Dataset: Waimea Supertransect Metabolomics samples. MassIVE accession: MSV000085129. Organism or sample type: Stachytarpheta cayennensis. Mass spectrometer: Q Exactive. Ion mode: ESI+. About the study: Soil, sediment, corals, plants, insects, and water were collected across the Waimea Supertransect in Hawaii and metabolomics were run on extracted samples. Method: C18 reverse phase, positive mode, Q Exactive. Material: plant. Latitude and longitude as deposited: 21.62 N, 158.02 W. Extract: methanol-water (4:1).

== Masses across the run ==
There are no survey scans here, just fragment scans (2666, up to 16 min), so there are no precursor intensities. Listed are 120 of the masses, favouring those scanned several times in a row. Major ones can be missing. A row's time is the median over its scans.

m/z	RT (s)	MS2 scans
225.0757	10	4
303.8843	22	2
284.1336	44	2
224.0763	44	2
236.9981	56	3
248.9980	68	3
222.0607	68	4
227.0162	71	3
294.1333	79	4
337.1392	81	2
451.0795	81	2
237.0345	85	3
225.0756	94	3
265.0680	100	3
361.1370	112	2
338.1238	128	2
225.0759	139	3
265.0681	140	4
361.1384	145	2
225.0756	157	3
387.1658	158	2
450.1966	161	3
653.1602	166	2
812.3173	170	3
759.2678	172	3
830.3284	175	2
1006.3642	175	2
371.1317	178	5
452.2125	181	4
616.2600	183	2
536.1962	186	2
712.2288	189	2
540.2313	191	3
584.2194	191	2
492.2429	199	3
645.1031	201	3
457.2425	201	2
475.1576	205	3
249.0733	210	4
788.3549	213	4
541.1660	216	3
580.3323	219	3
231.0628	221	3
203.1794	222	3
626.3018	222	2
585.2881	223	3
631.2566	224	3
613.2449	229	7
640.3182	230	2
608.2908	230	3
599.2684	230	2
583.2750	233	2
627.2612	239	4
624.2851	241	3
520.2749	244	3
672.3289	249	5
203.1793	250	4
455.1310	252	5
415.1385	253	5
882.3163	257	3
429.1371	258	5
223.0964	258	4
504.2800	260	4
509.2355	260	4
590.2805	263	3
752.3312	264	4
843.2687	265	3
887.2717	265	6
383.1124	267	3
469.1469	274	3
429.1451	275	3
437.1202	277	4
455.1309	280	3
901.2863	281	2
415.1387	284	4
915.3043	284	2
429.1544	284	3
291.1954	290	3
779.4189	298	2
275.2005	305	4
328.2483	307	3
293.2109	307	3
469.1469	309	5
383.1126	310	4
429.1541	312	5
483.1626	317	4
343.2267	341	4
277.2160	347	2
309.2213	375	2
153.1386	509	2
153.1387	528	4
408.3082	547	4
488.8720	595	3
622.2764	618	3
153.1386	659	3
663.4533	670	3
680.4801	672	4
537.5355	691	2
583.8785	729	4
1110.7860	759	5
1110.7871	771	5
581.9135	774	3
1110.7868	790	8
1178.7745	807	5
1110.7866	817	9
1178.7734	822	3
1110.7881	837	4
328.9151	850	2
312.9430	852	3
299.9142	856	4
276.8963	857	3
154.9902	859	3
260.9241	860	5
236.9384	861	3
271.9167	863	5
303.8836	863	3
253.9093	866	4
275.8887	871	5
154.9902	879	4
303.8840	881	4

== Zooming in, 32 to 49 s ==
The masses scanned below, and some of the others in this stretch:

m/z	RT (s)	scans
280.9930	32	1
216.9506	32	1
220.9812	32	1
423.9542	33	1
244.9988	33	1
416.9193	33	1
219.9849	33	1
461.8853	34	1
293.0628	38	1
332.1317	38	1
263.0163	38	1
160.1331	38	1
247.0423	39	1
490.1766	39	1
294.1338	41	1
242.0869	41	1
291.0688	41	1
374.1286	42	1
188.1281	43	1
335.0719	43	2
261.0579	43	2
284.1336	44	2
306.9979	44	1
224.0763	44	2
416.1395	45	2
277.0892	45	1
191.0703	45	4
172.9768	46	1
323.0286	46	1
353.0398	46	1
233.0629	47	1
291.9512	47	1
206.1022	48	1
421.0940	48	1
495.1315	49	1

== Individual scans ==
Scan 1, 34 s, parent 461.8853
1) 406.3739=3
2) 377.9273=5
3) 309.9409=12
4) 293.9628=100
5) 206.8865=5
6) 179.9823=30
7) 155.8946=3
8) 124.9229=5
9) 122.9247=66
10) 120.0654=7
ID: Likely inorganic or metal-containing ion. (p = 0.80)

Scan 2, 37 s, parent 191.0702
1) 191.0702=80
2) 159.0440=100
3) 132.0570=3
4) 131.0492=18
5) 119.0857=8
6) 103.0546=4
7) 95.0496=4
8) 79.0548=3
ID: Assigned ions: 159.0440 C10H7O2+, 131.0492 C9H7O+, 119.0857 C9H11+, 103.0546 C8H7+. Level 3: related to the [M+H-H2O]+ ion of Sinapyl alcohol, COc1cc(C=CCO)cc(OC)c1O, with -H2 (-2.0157 Da). Ion formula C11H11O3+. Treat the relationship as a lead only.

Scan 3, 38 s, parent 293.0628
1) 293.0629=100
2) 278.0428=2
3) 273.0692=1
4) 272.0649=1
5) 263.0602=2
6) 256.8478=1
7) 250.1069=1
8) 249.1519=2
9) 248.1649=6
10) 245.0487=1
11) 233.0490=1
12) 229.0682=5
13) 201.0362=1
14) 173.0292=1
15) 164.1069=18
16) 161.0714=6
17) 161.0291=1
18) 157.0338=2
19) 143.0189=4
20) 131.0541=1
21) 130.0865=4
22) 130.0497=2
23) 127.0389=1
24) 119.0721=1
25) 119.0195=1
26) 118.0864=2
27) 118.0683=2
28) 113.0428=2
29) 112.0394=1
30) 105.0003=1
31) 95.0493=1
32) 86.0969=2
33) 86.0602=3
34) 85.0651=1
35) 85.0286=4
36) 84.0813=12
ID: Small ions: 130.0865 C6H12NO2+, 130.0497 C5H8NO3+, 86.0602 C4H8NO+, 85.0286 C4H5O2+, 84.0813 C5H10N+. Commonly read as 84.0813 (lysine or pipecolate immonium), though other structures fit.

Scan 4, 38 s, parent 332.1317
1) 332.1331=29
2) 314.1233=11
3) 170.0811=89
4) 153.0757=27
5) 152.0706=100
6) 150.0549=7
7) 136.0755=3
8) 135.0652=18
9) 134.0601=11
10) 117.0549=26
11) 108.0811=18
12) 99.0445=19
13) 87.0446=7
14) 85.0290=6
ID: Likely formula C12H23NO8 ([M+Na]+, ion C12H23NNaO8+). This ion alone may not settle the call. (p = 0.81)

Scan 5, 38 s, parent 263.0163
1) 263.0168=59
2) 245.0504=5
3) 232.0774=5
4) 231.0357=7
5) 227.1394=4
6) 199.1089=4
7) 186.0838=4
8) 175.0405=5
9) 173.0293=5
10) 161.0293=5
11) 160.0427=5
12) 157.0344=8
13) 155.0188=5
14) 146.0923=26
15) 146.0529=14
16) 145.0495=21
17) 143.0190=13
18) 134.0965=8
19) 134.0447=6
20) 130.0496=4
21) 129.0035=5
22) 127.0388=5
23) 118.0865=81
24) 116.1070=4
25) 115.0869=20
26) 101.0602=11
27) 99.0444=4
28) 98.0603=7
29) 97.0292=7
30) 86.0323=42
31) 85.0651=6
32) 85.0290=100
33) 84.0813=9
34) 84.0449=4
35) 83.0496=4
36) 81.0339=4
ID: Ion formula probably C7H12KO8+. This ion alone may not settle the call.

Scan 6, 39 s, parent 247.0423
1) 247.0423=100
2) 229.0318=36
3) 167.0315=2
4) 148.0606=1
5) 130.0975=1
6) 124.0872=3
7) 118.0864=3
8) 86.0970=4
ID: Precursor loses H2O to 229.0318. Formula candidates: C5H15N2O5S2+, score 0.18.

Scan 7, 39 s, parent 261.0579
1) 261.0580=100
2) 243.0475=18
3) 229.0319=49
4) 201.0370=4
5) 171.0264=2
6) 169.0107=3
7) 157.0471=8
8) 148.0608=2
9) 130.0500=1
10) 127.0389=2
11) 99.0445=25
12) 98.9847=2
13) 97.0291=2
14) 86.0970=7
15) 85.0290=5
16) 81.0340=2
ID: Precursor loses H2O to 243.0475, CH4O to 229.0319. Small ions: 99.0445 C5H7O2+, 85.0290 C4H5O2+.

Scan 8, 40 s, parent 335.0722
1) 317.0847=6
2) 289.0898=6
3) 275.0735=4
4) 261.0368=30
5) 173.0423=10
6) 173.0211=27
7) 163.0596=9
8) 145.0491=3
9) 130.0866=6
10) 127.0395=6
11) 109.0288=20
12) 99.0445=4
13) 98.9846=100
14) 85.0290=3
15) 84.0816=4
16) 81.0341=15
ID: Assigned product ions: 261.0368 C6H14O9P+, 173.0211 C3H10O6P+, 98.9846 H4O4P+. Likely formula C9H19O11P ([M+H]+, ion C9H20O11P+). (p = 0.98).
Possible structures for C9H19O11P [M+H]+ (probability):
- 0.39 Glycerylphosphoinositol, O=P(O)(OCC(O)CO)OC1C(O)C(O)C(O)C(O)C1O
- 0.04 O=P(O)(OCC(O)CO)OC1OC(CO)C(O)C(O)C1O
- 0.03 O=P(O)(OC(CO)CO)OC1C(O)C(O)C(O)C(O)C1O (in silico)
- 0.54 none of these

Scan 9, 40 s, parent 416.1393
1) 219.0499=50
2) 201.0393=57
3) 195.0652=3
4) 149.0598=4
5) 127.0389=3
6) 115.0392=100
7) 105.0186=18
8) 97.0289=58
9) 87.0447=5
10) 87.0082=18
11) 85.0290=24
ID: Peaks explained: 219.0499 C8H11O7+, 201.0393 C8H9O6+, 115.0392 C5H7O3+, 97.0289 C5H5O2+. Likely formula C14H22O13 ([M+NH4]+, ion C14H26NO13+). (p = 0.96) Likely class: Organooxygen compounds.

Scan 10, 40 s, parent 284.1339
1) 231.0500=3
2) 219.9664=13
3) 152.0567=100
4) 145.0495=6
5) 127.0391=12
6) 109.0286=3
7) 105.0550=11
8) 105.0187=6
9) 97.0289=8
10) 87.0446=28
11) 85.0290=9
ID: Ion formula C10H22NO8+; adduct and structure open. A better scan would help confirm this.

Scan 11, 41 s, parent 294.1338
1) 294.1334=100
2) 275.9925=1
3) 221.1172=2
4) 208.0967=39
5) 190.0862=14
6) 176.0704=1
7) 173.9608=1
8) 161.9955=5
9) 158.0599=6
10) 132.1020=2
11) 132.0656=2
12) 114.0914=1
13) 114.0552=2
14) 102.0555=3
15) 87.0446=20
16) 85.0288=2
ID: Assigned product ions: 208.0967 C11H14NO3+, 190.0862 C11H12NO2+, 158.0599 C10H8NO+, 87.0446 C4H7O2+. Ion formula probably C15H20NO5+. (p = 0.59)

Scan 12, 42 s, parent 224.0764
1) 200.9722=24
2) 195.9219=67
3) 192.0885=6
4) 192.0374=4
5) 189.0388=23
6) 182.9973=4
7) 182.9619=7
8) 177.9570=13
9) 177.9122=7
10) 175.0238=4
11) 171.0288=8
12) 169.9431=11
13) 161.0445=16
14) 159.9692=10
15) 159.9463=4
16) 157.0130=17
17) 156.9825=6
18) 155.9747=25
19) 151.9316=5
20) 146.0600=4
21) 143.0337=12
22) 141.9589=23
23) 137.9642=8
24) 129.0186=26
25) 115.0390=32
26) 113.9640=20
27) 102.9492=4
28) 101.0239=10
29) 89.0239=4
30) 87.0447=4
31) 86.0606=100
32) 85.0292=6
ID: Assigned product ions: 129.0186 C5H5O4+, 115.0390 C5H7O3+. Ion formula C7H14NO7+; adduct and structure open. (p = 0.95)

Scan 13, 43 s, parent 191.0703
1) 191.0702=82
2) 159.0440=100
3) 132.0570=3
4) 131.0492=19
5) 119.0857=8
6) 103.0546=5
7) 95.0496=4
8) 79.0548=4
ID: Assigned product ions: 159.0440 C10H7O2+, 131.0492 C9H7O+, 119.0857 C9H11+. Ion formula C11H11O3+; adduct and structure open. (p = 1.00)

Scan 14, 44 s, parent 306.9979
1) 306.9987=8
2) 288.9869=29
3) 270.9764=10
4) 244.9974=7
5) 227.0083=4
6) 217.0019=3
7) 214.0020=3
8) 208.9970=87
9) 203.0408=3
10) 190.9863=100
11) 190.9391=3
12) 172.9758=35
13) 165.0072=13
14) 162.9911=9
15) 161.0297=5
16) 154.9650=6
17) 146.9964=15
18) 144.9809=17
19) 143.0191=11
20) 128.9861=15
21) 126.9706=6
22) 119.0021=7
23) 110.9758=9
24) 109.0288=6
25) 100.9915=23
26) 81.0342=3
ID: Likely calcium adduct ion: CaC8H11O10+. (p = 0.92)

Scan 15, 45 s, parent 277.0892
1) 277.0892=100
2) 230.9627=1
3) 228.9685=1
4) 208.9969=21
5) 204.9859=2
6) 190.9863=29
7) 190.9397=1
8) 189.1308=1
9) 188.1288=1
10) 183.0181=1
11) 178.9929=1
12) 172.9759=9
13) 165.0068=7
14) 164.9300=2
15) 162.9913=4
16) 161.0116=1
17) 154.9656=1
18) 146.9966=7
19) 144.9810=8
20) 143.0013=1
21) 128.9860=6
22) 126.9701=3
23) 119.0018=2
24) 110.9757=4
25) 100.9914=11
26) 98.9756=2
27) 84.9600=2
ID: Likely calcium adduct ion: CaC9H21N2O3S+. (p = 0.60)

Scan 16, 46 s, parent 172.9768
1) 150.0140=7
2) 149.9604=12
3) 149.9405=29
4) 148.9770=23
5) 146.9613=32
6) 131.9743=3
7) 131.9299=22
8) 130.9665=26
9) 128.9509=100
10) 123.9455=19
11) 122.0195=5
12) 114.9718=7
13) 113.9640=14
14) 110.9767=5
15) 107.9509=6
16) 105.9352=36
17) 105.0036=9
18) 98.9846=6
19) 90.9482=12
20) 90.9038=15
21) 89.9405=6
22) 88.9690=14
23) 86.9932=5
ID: Likely inorganic or metal-containing ion. (p = 0.80)

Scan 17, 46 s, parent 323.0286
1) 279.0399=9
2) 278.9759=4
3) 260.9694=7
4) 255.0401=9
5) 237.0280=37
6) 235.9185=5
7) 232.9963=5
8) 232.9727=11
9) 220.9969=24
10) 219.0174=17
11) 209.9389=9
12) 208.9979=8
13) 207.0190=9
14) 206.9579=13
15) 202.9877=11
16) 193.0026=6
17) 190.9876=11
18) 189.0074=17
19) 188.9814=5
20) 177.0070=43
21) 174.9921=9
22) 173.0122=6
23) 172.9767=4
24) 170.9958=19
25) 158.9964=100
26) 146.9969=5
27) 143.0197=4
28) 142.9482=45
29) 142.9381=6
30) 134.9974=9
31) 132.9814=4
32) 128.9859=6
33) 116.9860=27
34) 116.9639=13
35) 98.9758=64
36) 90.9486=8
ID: Likely calcium adduct ion: CaC9H15O10+. (p = 0.56)

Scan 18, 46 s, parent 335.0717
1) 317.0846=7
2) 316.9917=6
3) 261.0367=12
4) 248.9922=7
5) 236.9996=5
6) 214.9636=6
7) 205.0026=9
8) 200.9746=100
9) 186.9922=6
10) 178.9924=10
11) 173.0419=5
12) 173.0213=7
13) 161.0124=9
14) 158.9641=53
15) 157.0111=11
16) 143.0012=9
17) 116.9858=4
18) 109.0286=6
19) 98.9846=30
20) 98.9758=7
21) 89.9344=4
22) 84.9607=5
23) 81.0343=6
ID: Likely metal adduct ion. (p = 0.54)

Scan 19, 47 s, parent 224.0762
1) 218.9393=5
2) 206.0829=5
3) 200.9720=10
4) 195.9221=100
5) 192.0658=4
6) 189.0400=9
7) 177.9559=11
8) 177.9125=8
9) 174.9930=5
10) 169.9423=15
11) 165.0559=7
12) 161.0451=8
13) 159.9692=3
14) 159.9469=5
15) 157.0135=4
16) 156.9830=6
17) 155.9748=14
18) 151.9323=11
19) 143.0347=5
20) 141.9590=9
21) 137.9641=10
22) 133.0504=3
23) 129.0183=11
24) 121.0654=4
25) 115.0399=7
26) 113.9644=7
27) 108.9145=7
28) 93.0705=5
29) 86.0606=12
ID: Peaks explained: 189.0400 C7H9O6+, 161.0451 C6H9O5+, 129.0183 C5H5O4+, 115.0399 C5H7O3+. Likely formula C7H10O7 ([M+NH4]+, ion C7H14NO7+). Some main peaks are unassigned, so the spectrum may be mixed.

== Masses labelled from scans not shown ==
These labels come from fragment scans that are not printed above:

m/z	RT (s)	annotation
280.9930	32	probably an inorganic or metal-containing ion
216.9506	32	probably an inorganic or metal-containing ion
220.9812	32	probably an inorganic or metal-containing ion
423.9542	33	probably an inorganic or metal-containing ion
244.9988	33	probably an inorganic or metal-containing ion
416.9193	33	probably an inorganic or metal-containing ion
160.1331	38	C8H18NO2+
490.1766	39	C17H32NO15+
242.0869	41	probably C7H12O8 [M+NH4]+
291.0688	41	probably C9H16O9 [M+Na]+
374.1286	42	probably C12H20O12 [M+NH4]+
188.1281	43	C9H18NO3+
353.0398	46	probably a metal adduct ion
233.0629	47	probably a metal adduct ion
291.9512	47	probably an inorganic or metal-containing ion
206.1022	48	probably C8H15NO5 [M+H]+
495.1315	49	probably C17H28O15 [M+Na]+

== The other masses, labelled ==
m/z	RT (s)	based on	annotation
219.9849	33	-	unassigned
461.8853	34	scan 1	probably an inorganic or metal-containing ion
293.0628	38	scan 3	unassigned
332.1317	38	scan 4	probably C12H23NO8 [M+Na]+
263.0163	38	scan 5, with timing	probably [M+K]+ of the molecule that gives 242.0869 (C7H12O8)
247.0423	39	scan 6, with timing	probably [M+Na]+ of the molecule that gives 242.0869 (C7H12O8)
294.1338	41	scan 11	tentatively C15H20NO5+
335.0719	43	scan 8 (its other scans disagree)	probably C9H19O11P [M+H]+
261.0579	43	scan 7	unassigned
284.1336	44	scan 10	probably C10H22NO8+
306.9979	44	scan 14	probably a calcium adduct ion
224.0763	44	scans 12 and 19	probably C7H10O7 [M+NH4]+ (the spectrum may be mixed)
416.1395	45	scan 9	probably C14H22O13 [M+NH4]+
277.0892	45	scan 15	probably a calcium adduct ion
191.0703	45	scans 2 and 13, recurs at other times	C11H11O3+ (perhaps background, or a peak's tail)
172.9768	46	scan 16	probably an inorganic or metal-containing ion
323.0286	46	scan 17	probably a calcium adduct ion
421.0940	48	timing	probably [M+Na]+ of the molecule that gives 416.1395 (C14H22O13)

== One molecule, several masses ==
- At 41 s, 3 masses probably come from one molecule, C7H12O8: 242.0869 [M+NH4]+, 247.0423 [M+Na]+ and 263.0163 [M+K]+.
- At 45 s, 2 masses probably come from one molecule, C14H22O13: 416.1395 [M+NH4]+ and 421.0940 [M+Na]+.